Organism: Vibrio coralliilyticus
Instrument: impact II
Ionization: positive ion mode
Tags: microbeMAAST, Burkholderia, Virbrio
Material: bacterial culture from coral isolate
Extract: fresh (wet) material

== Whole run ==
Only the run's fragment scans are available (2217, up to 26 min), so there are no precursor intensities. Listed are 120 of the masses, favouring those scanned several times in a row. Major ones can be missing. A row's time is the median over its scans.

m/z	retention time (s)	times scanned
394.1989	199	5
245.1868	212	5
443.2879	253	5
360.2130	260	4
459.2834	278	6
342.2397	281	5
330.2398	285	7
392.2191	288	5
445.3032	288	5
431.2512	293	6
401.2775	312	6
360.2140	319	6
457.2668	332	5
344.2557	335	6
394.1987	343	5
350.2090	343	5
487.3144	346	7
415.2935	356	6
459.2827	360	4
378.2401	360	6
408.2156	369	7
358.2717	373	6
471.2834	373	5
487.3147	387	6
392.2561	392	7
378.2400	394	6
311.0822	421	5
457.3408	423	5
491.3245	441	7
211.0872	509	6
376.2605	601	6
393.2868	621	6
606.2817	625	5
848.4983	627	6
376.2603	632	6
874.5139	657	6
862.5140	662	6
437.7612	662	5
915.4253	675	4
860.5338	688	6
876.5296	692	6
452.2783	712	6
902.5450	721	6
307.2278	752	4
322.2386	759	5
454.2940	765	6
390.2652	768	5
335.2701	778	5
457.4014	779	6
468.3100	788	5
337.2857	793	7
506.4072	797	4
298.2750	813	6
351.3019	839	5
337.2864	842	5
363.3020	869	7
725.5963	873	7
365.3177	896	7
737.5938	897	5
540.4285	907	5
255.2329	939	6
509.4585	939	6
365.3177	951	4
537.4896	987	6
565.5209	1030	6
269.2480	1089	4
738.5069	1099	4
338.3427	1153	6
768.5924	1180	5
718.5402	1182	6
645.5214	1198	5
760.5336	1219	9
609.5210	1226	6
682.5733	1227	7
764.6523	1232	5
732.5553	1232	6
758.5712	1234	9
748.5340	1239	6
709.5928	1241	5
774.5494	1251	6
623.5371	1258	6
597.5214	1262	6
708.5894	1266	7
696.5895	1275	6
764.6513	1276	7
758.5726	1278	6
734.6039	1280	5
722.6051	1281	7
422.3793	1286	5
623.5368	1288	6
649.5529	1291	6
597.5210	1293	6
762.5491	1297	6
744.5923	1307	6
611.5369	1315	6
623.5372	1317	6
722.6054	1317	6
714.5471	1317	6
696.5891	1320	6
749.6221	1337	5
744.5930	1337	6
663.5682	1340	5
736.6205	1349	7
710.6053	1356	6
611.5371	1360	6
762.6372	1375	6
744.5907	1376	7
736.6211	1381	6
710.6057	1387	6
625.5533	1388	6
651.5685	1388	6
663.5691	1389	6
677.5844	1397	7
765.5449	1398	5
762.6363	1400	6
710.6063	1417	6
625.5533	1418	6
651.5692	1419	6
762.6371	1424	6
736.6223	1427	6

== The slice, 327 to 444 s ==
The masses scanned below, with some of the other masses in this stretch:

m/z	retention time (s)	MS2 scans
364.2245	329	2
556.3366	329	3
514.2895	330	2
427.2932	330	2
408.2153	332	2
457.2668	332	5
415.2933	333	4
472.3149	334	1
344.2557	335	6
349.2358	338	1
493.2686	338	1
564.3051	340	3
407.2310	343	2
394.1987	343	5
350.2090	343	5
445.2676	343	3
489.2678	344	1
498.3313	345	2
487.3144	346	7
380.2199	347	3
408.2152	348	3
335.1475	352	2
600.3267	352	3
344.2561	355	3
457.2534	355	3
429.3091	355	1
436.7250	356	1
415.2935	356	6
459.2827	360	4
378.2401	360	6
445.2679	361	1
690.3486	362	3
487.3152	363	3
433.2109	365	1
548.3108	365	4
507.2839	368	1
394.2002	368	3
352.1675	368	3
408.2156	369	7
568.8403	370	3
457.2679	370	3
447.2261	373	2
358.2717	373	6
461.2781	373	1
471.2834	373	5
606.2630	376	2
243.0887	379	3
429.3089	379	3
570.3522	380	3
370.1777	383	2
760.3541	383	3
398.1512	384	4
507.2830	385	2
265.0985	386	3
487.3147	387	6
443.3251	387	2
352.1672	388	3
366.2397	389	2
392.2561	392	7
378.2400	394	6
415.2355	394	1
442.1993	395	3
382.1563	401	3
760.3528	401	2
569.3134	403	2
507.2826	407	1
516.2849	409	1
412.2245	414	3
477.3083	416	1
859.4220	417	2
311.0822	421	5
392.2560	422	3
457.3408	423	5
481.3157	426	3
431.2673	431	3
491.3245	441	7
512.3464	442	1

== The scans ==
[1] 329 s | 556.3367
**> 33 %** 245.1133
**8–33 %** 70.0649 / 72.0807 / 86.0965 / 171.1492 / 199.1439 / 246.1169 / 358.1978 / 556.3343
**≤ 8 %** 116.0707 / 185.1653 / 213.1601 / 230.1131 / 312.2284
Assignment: Ion C26H46N5O8+, likely [M+H]+ of C26H45N5O8; structure open. Likely class: Polypeptides.
Peak formulas, by exact mass:
556.3343 precursor
358.1978 C16H28N3O6+
312.2284 C16H30N3O3+
245.1133 C10H17N2O5+
230.1131 C9H16N3O4+
213.1601 C11H21N2O2+
199.1439 C10H19N2O2+
185.1653 C10H21N2O+
171.1492 C9H19N2O+
116.0707 C5H10NO2+
86.0965 C5H12N+
72.0807 C4H10N+
70.0649 C4H8N+

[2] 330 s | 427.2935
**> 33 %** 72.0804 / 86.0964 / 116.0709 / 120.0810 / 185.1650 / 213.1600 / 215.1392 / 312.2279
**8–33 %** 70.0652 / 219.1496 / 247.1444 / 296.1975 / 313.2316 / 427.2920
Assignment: Ion C21H39N4O5+, likely [M+H]+ of C21H38N4O5; structure open.
Peak formulas, by exact mass:
427.2920 precursor
312.2279 C16H30N3O3+
296.1975 C15H26N3O3+
219.1496 C13H19N2O+
215.1392 C10H19N2O3+
213.1600 C11H21N2O2+
185.1650 C10H21N2O+
120.0810 C8H10N+
116.0709 C5H10NO2+
86.0964 C5H12N+
72.0804 C4H10N+
70.0652 C4H8N+
Possible structures for C21H38N4O5 [M+H]+ (probability):
CC(C)CC(N)C(=O)NC(C(=O)NC(C(=O)N1CCCC1C(=O)O)C(C)C)C(C)C (in silico) (0.05)
CCC(C)C(N)C(=O)NC(C(=O)NC(C(=O)N1CCCC1C(=O)O)C(C)C)C(C)C (in silico) (0.05)
not listed (0.90)

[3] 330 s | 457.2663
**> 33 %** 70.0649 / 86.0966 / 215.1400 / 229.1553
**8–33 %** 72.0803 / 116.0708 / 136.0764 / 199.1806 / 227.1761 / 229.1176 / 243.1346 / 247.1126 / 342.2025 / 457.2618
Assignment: Ion C21H37N4O7+, likely [M+H]+ of C21H36N4O7; structure open. Likely class: Carboxylic acids and derivatives.
Peak formulas, by exact mass:
457.2618 precursor
342.2025 C16H28N3O5+
247.1126 C18H15O+
243.1346 C11H19N2O4+
229.1553 C11H21N2O3+
229.1176 C10H17N2O4+
227.1761 C12H23N2O2+
215.1400 C10H19N2O3+
199.1806 C11H23N2O+
136.0764 C8H10NO+
116.0708 C5H10NO2+
86.0966 C5H12N+
72.0803 C4H10N+
70.0649 C4H8N+
Possible structures for C21H36N4O7 [M+H]+ (probability):
CCC(C)C(NC(=O)C(N)CCC(=O)O)C(=O)NC(C(=O)N1CCCC1C(=O)O)C(C)C (in silico) (0.11)
CC(C)CC(NC(=O)C(N)CCC(=O)O)C(=O)NC(C(=O)N1CCCC1C(=O)O)C(C)C (in silico) (0.04)
not listed (0.85)

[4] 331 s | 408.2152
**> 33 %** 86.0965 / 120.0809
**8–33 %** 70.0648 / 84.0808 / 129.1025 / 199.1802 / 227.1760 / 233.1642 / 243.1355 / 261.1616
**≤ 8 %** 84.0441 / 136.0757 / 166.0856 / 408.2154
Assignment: Ion C20H30N3O6+, likely [M+H]+ of C20H29N3O6; structure open.
Peak formulas, by exact mass:
408.2154 precursor
243.1355 C14H17N3O+•
233.1642 C14H21N2O+
227.1760 C12H23N2O2+
199.1802 C11H23N2O+
166.0856 C9H12NO2+
136.0757 C8H10NO+
129.1025 C6H13N2O+
120.0809 C8H10N+
86.0965 C5H12N+
84.0808 C5H10N+
84.0441 C4H6NO+
70.0648 C4H8N+

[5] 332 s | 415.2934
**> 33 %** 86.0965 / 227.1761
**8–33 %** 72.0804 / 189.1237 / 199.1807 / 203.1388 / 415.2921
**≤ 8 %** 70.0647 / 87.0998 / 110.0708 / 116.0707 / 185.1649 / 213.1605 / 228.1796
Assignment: Ion C20H39N4O5+, likely [M+H]+ of C20H38N4O5; structure open.
Peak formulas, by exact mass:
415.2921 precursor
227.1761 C12H23N2O2+
213.1605 C11H21N2O2+
203.1388 C9H19N2O3+
199.1807 C11H23N2O+
189.1237 C8H17N2O3+
185.1649 C10H21N2O+
116.0707 C5H10NO2+
110.0708 C5H8N3+
86.0965 C5H12N+
72.0804 C4H10N+
70.0647 C4H8N+

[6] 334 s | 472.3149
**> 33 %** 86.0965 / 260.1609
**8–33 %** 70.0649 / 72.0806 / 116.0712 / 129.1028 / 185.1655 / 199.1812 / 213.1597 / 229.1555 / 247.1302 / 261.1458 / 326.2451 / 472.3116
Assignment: Ion C22H42N5O6+, likely [M+H]+ of C22H41N5O6; structure open.
Peak formulas, by exact mass:
472.3116 precursor
261.1458 C11H21N2O5+
260.1609 C11H22N3O4+
247.1302 C13H17N3O2+•
229.1555 C11H21N2O3+
213.1597 C11H21N2O2+
199.1812 C11H23N2O+
185.1655 C10H21N2O+
129.1028 C6H13N2O+
116.0712 C5H10NO2+
86.0965 C5H12N+
72.0806 C4H10N+
70.0649 C4H8N+

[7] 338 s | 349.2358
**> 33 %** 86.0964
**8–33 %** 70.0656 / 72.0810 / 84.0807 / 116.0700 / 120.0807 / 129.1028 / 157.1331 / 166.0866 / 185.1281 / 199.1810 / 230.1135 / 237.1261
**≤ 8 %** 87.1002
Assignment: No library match. Formula candidates: C17H29N6O2+ 0.16. Fragments with one fitting formula: 129.1028 C6H13N2O+, 120.0807 C8H10N+, 116.0700 C5H10NO2+, 86.0964 C5H12N+, 84.0807 C5H10N+, 72.0810 C4H10N+, 70.0656 C4H8N+.

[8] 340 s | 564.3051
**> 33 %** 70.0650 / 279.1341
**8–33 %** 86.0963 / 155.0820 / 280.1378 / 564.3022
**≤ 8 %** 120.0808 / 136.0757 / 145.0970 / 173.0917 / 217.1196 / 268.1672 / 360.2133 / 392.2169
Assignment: Ion C27H42N5O8+, likely [M+H]+ of C27H41N5O8; structure open. Likely class: Polypeptides.
Peak formulas, by exact mass:
564.3022 precursor
392.2169 C20H30N3O5+
279.1341 C14H19N2O4+
155.0820 C7H11N2O2+
120.0808 C8H10N+
86.0963 C5H12N+
70.0650 C4H8N+

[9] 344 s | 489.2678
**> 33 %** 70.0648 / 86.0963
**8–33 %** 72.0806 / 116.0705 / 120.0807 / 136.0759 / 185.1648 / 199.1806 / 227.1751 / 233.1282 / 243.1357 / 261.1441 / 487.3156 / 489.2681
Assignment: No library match. No formula scored well. Fragments with one fitting formula: 136.0759 C8H10NO+, 120.0807 C8H10N+, 116.0705 C5H10NO2+, 86.0963 C5H12N+, 72.0806 C4H10N+, 70.0648 C4H8N+.

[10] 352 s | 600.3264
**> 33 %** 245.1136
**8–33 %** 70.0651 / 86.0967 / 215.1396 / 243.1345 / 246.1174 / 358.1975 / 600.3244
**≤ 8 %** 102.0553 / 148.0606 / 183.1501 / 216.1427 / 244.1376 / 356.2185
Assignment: Ion C27H46N5O10+, likely [M+H]+ of C27H45N5O10; structure open. Likely class: Polypeptides.
Peak formulas, by exact mass:
600.3244 precursor
358.1975 C16H28N3O6+
245.1136 C10H17N2O5+
243.1345 C11H19N2O4+
215.1396 C10H19N2O3+
86.0967 C5H12N+
70.0651 C4H8N+

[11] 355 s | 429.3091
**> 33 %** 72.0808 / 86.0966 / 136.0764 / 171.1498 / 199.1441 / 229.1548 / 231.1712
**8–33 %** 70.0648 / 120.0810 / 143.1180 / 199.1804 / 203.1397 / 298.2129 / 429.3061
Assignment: Ion C21H41N4O5+, likely [M+H]+ of C21H40N4O5; structure open.
Peak formulas, by exact mass:
429.3061 precursor
298.2129 C15H28N3O3+
231.1712 C11H23N2O3+
229.1548 C11H21N2O3+
203.1397 C9H19N2O3+
199.1804 C11H23N2O+
199.1441 C10H19N2O2+
171.1498 C9H19N2O+
143.1180 C7H15N2O+
136.0764 C8H10NO+
120.0810 C8H10N+
86.0966 C5H12N+
72.0808 C4H10N+
70.0648 C4H8N+

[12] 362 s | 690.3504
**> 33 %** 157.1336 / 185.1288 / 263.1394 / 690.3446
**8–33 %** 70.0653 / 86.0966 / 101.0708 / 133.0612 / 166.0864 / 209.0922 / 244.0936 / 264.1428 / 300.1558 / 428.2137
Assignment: Ion C32H48N7O10+, likely [M+H]+ of C32H47N7O10; structure open. Likely class: Peptidomimetics.
Peak formulas, by exact mass:
690.3446 precursor
428.2137 C18H30N5O7+
263.1394 C14H19N2O3+
209.0922 C10H13N2O3+
185.1288 C9H17N2O2+
166.0864 C9H12NO2+
157.1336 C8H17N2O+
133.0612 C4H9N2O3+
101.0708 C4H9N2O+
86.0966 C5H12N+
70.0653 C4H8N+
Possible structures for C32H47N7O10 [M+H]+ (probability):
CC(C)CC(NC(=O)C(C)N)C(=O)NC(CC(=O)O)C(=O)NC(CCC(N)=O)C(=O)N1CCCC1C(=O)NC(Cc1ccccc1)C(=O)O (in silico) (0.17)
not listed (0.83)

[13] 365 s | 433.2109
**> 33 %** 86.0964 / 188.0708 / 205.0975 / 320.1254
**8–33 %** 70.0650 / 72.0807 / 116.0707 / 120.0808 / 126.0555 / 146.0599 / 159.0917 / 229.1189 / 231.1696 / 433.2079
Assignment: Tentatively CCC(C)C(N)C(=O)NC(CC(=O)O)C(=O)NC(Cc1c[nH]c2ccccc12)C(=O)O or a related isomer (C21H28N4O6, [M+H]+). Likely class: Polypeptides.
Peak formulas, by exact mass:
433.2079 precursor
231.1696 C11H23N2O3+
229.1189 C10H17N2O4+
205.0975 C11H13N2O2+
188.0708 C11H10NO2+
159.0917 C10H11N2+
146.0599 C9H8NO+
126.0555 C6H8NO2+
120.0808 C8H10N+
116.0707 C5H10NO2+
86.0964 C5H12N+
72.0807 C4H10N+
70.0650 C4H8N+

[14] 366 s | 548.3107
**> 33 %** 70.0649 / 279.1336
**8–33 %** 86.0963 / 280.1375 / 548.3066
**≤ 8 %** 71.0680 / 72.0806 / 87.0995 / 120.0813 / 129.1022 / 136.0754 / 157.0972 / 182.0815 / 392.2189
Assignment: The ion is C27H42N5O7+. Likely class: Polypeptides.
Peak formulas, by exact mass:
548.3066 precursor
279.1336 C14H19N2O4+
120.0813 C8H10N+
86.0963 C5H12N+
70.0649 C4H8N+

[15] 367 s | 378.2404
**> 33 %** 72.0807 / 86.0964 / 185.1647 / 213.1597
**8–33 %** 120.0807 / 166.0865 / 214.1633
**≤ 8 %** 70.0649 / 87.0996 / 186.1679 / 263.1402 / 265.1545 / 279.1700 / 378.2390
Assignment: Ion C20H32N3O4+, likely [M+H]+ of C20H31N3O4; structure open. Likely class: Polypeptides.
Peak formulas, by exact mass:
378.2390 precursor
279.1700 C15H23N2O3+ (loss of C5H9NO)
265.1545 C14H21N2O3+
213.1597 C11H21N2O2+
185.1647 C10H21N2O+
166.0865 C9H12NO2+
120.0807 C8H10N+
86.0964 C5H12N+
72.0807 C4H10N+
70.0649 C4H8N+
Possible structures for C20H31N3O4 [M+H]+ (probability):
Ile-Val-Phe, CCC(C)C(N)C(=O)NC(C(=O)NC(Cc1ccccc1)C(=O)O)C(C)C (0.44)
Leu-Val-Phe, CC(C)CC(N)C(=O)NC(C(=O)NC(Cc1ccccc1)C(=O)O)C(C)C (0.04)
Val-Ile-Phe, CCC(C)C(NC(=O)C(N)C(C)C)C(=O)NC(Cc1ccccc1)C(=O)O (0.03)
not listed (0.49)

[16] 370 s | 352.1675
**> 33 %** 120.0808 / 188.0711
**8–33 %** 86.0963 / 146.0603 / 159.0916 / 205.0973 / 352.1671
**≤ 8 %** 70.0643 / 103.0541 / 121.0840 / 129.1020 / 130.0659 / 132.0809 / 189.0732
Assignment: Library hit: H-phe-trp-oh; C20H21N3O3; [M+H]+; NC(Cc1ccccc1)C(=O)NC(Cc1c[nH]c2ccccc12)C(=O)O. Class: Organic acids and derivatives > Carboxylic acids and derivatives.
Peak formulas, by exact mass:
352.1671 precursor
205.0973 C11H13N2O2+ from *NC(Cc1c[nH]c2ccccc12)C(=O)O
188.0711 C11H10NO2+ from *C(Cc1c[nH]c2ccccc12)C(=O)O
159.0916 C10H11N2+ tryptophan immonium
146.0603 C9H8NO+
132.0809 C9H10N+ from *Cc1c[nH]c2ccccc12
130.0659 C9H8N+ indolylmethyl (quinolinium)
129.1020 C6H13N2O+
120.0808 C8H10N+ phenylalanine immonium
103.0541 C8H7+
86.0963 C5H12N+
70.0643 C4H8N+

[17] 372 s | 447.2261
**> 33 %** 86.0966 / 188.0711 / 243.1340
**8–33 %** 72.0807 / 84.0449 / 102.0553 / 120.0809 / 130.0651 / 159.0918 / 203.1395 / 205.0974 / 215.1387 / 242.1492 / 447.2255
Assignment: Tentative: Neogen (C22H30N4O6, [M+H]+), CCC(C)C(N)C(=O)NC(CCC(=O)O)C(=O)NC(Cc1c[nH]c2ccccc12)C(=O)O, or a close isomer.
Peak formulas, by exact mass:
447.2255 precursor
243.1340 C11H19N2O4+
215.1387 C10H19N2O3+
205.0974 C11H13N2O2+
188.0711 C11H10NO2+
159.0918 C10H11N2+
130.0651 C9H8N+
102.0553 C4H8NO2+
86.0966 C5H12N+
84.0449 C4H6NO+

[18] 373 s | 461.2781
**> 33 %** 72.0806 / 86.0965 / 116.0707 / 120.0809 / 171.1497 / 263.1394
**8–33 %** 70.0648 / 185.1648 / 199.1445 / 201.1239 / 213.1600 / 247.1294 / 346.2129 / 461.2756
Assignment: Ion C24H37N4O5+, likely [M+H]+ of C24H36N4O5; structure open. Likely class: Polypeptides.
Peak formulas, by exact mass:
461.2756 precursor
346.2129 C19H28N3O3+
263.1394 C14H19N2O3+
247.1294 C10H19N2O5+
213.1600 C11H21N2O2+
201.1239 C9H17N2O3+
199.1445 C10H19N2O2+
185.1648 C10H21N2O+
171.1497 C9H19N2O+
120.0809 C8H10N+
116.0707 C5H10NO2+
86.0965 C5H12N+
72.0806 C4H10N+
70.0648 C4H8N+
Possible structures for C24H36N4O5 [M+H]+ (probability):
CC(C)C(N)C(=O)NC(C(=O)NC(Cc1ccccc1)C(=O)N1CCCC1C(=O)O)C(C)C (in silico) (0.15)
not listed (0.85)

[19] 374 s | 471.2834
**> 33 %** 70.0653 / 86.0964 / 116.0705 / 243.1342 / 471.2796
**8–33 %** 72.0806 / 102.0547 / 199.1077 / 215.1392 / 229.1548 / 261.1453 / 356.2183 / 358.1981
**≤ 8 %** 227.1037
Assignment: Ion C22H39N4O7+, likely [M+H]+ of C22H38N4O7; structure open.
Peak formulas, by exact mass:
471.2796 precursor
358.1981 C16H28N3O6+
356.2183 C17H30N3O5+
261.1453 C11H21N2O5+
243.1342 C11H19N2O4+
229.1548 C11H21N2O3+
227.1037 C10H15N2O4+
215.1392 C10H19N2O3+
199.1077 C9H15N2O3+
116.0705 C5H10NO2+
102.0547 C4H8NO2+
86.0964 C5H12N+
72.0806 C4H10N+
70.0653 C4H8N+

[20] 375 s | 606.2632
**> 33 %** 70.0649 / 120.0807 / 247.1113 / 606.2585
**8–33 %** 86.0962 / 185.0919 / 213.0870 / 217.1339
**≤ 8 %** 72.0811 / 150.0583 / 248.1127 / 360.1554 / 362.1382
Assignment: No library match. No formula scored well. Fragments with one fitting formula: 120.0807 C8H10N+, 86.0962 C5H12N+, 72.0811 C4H10N+, 70.0649 C4H8N+.

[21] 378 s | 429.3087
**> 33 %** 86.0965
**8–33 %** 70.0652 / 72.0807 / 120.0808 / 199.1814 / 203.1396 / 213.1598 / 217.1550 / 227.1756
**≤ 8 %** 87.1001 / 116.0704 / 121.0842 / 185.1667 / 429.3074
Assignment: Ion C21H41N4O5+, likely [M+H]+ of C21H40N4O5; structure open.
Peak formulas, by exact mass:
429.3074 precursor
227.1756 C12H23N2O2+
217.1550 C10H21N2O3+
213.1598 C11H21N2O2+
203.1396 C9H19N2O3+
199.1814 C11H23N2O+
120.0808 C8H10N+
116.0704 C5H10NO2+
86.0965 C5H12N+
72.0807 C4H10N+
70.0652 C4H8N+

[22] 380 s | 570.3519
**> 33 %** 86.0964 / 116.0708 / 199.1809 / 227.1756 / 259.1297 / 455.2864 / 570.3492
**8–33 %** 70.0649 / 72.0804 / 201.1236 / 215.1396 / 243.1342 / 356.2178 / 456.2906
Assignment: Ion C27H48N5O8+, likely [M+H]+ of C27H47N5O8; structure open. Likely class: Polypeptides.
Peak formulas, by exact mass:
570.3492 precursor
455.2864 C22H39N4O6+
356.2178 C17H30N3O5+
259.1297 C11H19N2O5+
243.1342 C11H19N2O4+
227.1756 C12H23N2O2+
215.1396 C10H19N2O3+
201.1236 C9H17N2O3+
199.1809 C11H23N2O+
116.0708 C5H10NO2+
86.0964 C5H12N+
72.0804 C4H10N+
70.0649 C4H8N+

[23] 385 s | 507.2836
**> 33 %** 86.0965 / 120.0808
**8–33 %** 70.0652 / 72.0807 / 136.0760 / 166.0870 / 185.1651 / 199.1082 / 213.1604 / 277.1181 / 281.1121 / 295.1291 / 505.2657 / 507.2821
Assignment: Ion C25H39N4O7+, likely [M+H]+ of C25H38N4O7; structure open.
Peak formulas, by exact mass:
507.2821 precursor
295.1291 C14H19N2O5+
281.1121 C13H17N2O5+
277.1181 C14H17N2O4+
213.1604 C11H21N2O2+
199.1082 C9H15N2O3+
185.1651 C10H21N2O+
166.0870 C9H12NO2+
136.0760 C8H10NO+
120.0808 C8H10N+
86.0965 C5H12N+
72.0807 C4H10N+
70.0652 C4H8N+

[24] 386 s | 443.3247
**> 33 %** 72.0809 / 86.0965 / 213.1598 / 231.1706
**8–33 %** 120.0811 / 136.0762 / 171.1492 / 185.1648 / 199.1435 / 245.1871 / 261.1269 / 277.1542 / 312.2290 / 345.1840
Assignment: Ion C22H43N4O5+, likely [M+H]+ of C22H42N4O5; structure open.
Peak formulas, by exact mass:
312.2290 C16H30N3O3+
245.1871 C12H25N2O3+
231.1706 C11H23N2O3+
213.1598 C11H21N2O2+
199.1435 C10H19N2O2+
185.1648 C10H21N2O+
171.1492 C9H19N2O+
136.0762 C8H10NO+
120.0811 C8H10N+
86.0965 C5H12N+
72.0809 C4H10N+

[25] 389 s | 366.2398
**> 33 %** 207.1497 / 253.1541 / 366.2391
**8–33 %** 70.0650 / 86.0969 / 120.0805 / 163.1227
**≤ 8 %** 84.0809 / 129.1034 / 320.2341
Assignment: Ion C19H32N3O4+, likely [M+H]+ of C19H31N3O4; structure open. Likely class: Carboxylic acids and derivatives.
Peak formulas, by exact mass:
366.2391 precursor
320.2341 C18H30N3O2+ (loss of CH2O2)
253.1541 C13H21N2O3+
207.1497 C12H19N2O+
163.1227 C10H15N2+
120.0805 C8H10N+
86.0969 C5H12N+
84.0809 C5H10N+
70.0650 C4H8N+

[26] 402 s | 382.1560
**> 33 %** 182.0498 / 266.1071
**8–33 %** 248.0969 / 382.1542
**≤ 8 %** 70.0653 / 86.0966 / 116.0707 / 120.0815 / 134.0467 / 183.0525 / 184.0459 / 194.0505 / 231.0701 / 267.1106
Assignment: Ion C16H24N5O4S+, likely [M+H]+ of C16H23N5O4S; structure open. Likely class: Purine nucleosides.
Peak formulas, by exact mass:
382.1542 precursor
266.1071 C11H16N5OS+
248.0969 C11H14N5S+
231.0701 C11H11N4S+
182.0498 C6H8N5S+
Possible structures for C16H23N5O4S [M+H]+ (probability):
CSc1nc(NCC=C(C)CO)c2ncn(C3CC(O)C(CO)O3)c2n1 (in silico) (0.20)
not listed (0.80)

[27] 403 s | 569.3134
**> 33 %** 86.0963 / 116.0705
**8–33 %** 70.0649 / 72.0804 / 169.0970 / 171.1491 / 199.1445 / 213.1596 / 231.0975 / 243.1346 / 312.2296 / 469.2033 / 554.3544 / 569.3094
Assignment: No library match. No formula scored well. Fragments with one fitting formula: 116.0705 C5H10NO2+, 86.0963 C5H12N+, 72.0804 C4H10N+, 70.0649 C4H8N+.

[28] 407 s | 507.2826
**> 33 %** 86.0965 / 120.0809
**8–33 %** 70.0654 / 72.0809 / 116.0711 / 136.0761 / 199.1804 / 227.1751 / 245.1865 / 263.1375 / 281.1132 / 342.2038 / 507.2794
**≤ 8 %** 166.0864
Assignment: Ion C25H39N4O7+, likely [M+H]+ of C25H38N4O7; structure open. Likely class: Polypeptides.
Peak formulas, by exact mass:
507.2794 precursor
281.1132 C13H17N2O5+
263.1375 C14H19N2O3+
245.1865 C12H25N2O3+
227.1751 C12H23N2O2+
199.1804 C11H23N2O+
166.0864 C9H12NO2+
136.0761 C8H10NO+
120.0809 C8H10N+
116.0711 C5H10NO2+
86.0965 C5H12N+
72.0809 C4H10N+
70.0654 C4H8N+

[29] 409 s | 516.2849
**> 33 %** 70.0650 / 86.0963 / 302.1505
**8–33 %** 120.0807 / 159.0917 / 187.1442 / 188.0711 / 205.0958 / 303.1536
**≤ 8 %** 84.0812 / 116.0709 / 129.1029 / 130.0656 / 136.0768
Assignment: Ion C26H38N5O6+, likely [M+H]+ of C26H37N5O6; structure open.
Peak formulas, by exact mass:
302.1505 C16H20N3O3+
205.0958 C9H11N5O+•
188.0711 C11H10NO2+
187.1442 C9H19N2O2+
159.0917 C10H11N2+
130.0656 C9H8N+
129.1029 C6H13N2O+
120.0807 C8H10N+
116.0709 C5H10NO2+
86.0963 C5H12N+
84.0812 C5H10N+
70.0650 C4H8N+
Possible structures for C26H37N5O6 [M+H]+ (probability):
CCC(C)C(NC(=O)C(N)C(C)O)C(=O)N1CCCC1C(=O)NC(Cc1c[nH]c2ccccc12)C(=O)O (in silico) (0.13)
CC(C)CC(NC(=O)C(N)C(C)O)C(=O)N1CCCC1C(=O)NC(Cc1c[nH]c2ccccc12)C(=O)O (in silico) (0.07)
not listed (0.80)

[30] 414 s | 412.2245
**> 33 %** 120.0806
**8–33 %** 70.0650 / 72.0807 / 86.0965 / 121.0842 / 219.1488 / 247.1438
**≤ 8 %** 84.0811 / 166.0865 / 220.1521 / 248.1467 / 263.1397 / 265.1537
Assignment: Ion C23H30N3O4+, likely [M+H]+ of C23H29N3O4; structure open.
Peak formulas, by exact mass:
265.1537 C14H21N2O3+
247.1438 C14H19N2O2+
219.1488 C13H19N2O+
166.0865 C9H12NO2+
120.0806 C8H10N+
86.0965 C5H12N+
72.0807 C4H10N+
70.0650 C4H8N+
Possible structures for C23H29N3O4 [M+H]+ (probability):
Val-Phe-Phe, CC(C)C(N)C(=O)NC(Cc1ccccc1)C(=O)NC(Cc1ccccc1)C(=O)O (0.08)
Phe-Val-Phe, CC(C)C(NC(=O)C(N)Cc1ccccc1)C(=O)NC(Cc1ccccc1)C(=O)O (0.04)
not listed (0.88)

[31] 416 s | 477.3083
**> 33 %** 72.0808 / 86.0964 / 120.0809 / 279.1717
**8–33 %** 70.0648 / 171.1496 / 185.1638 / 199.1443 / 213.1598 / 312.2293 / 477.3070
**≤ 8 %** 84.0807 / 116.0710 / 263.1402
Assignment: Ion C25H41N4O5+, likely [M+H]+ of C25H40N4O5; structure open. Likely class: Polypeptides.
Peak formulas, by exact mass:
477.3070 precursor
279.1717 C15H23N2O3+
263.1402 C14H19N2O3+
213.1598 C11H21N2O2+
199.1443 C10H19N2O2+
171.1496 C9H19N2O+
120.0809 C8H10N+
116.0710 C5H10NO2+
86.0964 C5H12N+
84.0807 C5H10N+
72.0808 C4H10N+
70.0648 C4H8N+
Possible structures for C25H40N4O5 [M+H]+ (probability):
CC(C)CC(NC(=O)C(NC(=O)C(N)C(C)C)C(C)C)C(=O)NC(Cc1ccccc1)C(=O)O (in silico) (0.17)
not listed (0.83)

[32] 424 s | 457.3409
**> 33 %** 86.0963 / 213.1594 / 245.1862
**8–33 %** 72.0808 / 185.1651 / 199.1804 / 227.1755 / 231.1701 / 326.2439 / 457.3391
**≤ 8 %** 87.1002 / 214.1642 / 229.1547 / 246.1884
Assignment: Ion C23H45N4O5+, likely [M+H]+ of C23H44N4O5; structure open.
Peak formulas, by exact mass:
457.3391 precursor
326.2439 C17H32N3O3+
245.1862 C12H25N2O3+
231.1701 C11H23N2O3+
229.1547 C11H21N2O3+
227.1755 C12H23N2O2+
213.1594 C11H21N2O2+
199.1804 C11H23N2O+
185.1651 C10H21N2O+
86.0963 C5H12N+
72.0808 C4H10N+

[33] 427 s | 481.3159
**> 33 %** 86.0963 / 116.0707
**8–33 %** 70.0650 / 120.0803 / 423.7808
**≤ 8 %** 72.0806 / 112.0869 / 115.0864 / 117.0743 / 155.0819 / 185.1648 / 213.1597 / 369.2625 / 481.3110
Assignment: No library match. No formula scored well. Fragments with one fitting formula: 120.0803 C8H10N+, 116.0707 C5H10NO2+, 115.0864 C5H11N2O+, 86.0963 C5H12N+, 70.0650 C4H8N+.

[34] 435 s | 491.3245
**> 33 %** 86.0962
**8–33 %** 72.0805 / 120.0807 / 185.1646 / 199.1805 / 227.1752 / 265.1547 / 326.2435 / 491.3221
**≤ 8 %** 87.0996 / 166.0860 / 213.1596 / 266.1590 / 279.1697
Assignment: Ion C26H43N4O5+, likely [M+H]+ of C26H42N4O5; structure open. Likely class: Polypeptides.
Peak formulas, by exact mass:
491.3221 precursor
326.2435 C17H32N3O3+
279.1697 C15H23N2O3+
265.1547 C14H21N2O3+
227.1752 C12H23N2O2+
213.1596 C11H21N2O2+
199.1805 C11H23N2O+
185.1646 C10H21N2O+
166.0860 C9H12NO2+
120.0807 C8H10N+
86.0962 C5H12N+
72.0805 C4H10N+
Possible structures for C26H42N4O5 [M+H]+ (probability):
CC(C)CC(N)C(=O)NC(CC(C)C)C(=O)NC(C(=O)NC(Cc1ccccc1)C(=O)O)C(C)C (0.13)
CCC(C)C(NC(=O)C(N)CC(C)C)C(=O)NC(C(=O)NC(Cc1ccccc1)C(=O)O)C(C)C (in silico) (0.03)
not listed (0.84)

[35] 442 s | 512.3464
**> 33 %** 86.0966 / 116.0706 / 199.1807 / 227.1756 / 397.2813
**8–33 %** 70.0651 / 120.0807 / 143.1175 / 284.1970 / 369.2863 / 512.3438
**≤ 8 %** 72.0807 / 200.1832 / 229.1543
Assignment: Ion C25H46N5O6+, likely [M+H]+ of C25H45N5O6; structure open.
Peak formulas, by exact mass:
512.3438 precursor
397.2813 C20H37N4O4+
369.2863 C19H37N4O3+
284.1970 C14H26N3O3+
229.1543 C11H21N2O3+
227.1756 C12H23N2O2+
199.1807 C11H23N2O+
143.1175 C7H15N2O+
120.0807 C8H10N+
116.0706 C5H10NO2+
86.0966 C5H12N+
72.0807 C4H10N+
70.0651 C4H8N+

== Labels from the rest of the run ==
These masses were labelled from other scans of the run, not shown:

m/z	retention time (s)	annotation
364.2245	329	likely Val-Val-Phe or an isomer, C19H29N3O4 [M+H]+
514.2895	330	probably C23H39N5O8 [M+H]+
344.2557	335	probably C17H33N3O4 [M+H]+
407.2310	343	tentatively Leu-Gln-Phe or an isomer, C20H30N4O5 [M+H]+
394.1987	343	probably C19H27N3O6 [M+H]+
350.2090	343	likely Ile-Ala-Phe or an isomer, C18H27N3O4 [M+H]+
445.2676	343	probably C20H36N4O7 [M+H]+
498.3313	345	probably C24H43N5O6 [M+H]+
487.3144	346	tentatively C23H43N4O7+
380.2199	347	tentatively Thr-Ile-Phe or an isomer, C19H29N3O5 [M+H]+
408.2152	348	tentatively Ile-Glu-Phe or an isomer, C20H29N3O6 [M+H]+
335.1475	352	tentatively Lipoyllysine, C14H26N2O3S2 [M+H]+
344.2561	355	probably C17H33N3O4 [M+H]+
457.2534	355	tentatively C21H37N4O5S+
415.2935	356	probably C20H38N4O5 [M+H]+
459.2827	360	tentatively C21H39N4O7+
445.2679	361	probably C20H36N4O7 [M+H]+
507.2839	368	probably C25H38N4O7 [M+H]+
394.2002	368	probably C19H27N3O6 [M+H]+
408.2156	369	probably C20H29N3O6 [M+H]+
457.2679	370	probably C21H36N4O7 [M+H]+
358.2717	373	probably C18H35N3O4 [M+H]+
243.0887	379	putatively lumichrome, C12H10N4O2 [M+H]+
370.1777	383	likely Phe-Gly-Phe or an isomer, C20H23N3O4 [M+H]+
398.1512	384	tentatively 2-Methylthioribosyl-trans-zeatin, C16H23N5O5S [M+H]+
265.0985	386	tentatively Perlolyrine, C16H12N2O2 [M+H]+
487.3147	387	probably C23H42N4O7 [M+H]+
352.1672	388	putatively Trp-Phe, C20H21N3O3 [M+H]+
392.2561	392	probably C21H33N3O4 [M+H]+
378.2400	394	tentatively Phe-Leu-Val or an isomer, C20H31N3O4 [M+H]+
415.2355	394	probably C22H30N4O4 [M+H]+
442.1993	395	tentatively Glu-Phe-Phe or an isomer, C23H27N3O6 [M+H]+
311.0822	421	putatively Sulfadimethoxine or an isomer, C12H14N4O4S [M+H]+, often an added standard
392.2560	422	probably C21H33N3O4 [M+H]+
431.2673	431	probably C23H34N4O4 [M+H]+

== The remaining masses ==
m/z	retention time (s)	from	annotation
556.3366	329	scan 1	probably C26H45N5O8 [M+H]+
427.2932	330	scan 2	probably C21H38N4O5 [M+H]+
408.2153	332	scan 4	probably C20H29N3O6 [M+H]+
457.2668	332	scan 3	probably C21H36N4O7 [M+H]+
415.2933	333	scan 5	probably C20H38N4O5 [M+H]+
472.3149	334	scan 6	probably C22H41N5O6 [M+H]+
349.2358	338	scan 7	no label
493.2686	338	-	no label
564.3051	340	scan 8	probably C27H41N5O8 [M+H]+
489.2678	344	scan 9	no label
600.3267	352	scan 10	probably C27H45N5O10 [M+H]+
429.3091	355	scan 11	probably C21H40N4O5 [M+H]+
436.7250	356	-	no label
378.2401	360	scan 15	probably C20H31N3O4 [M+H]+
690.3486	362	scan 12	probably C32H47N7O10 [M+H]+
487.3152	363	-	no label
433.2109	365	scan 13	tentatively CCC(C)C(N)C(=O)NC(CC(=O)O)C(=O)NC(Cc1c[nH]c2ccccc12)C(=O)O or an isomer, C21H28N4O6 [M+H]+
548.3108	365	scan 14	C27H42N5O7+
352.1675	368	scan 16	putatively H-phe-trp-oh, C20H21N3O3 [M+H]+
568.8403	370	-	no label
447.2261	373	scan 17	tentatively Neogen or an isomer, C22H30N4O6 [M+H]+
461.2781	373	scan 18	probably C24H36N4O5 [M+H]+
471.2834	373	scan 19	probably C22H38N4O7 [M+H]+
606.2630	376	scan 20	no label
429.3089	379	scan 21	probably C21H40N4O5 [M+H]+
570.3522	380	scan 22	probably C27H47N5O8 [M+H]+
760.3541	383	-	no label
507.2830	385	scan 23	probably C25H38N4O7 [M+H]+
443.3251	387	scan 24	probably C22H42N4O5 [M+H]+
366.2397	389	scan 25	probably C19H31N3O4 [M+H]+
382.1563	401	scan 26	probably C16H23N5O4S [M+H]+
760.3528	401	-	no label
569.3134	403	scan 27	no label
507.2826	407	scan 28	probably C25H38N4O7 [M+H]+
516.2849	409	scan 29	probably C26H37N5O6 [M+H]+
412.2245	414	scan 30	probably C23H29N3O4 [M+H]+
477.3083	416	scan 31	probably C25H40N4O5 [M+H]+
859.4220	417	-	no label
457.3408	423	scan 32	probably C23H44N4O5 [M+H]+
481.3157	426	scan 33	no label
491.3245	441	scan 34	probably C26H42N4O5 [M+H]+
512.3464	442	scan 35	probably C25H45N5O6 [M+H]+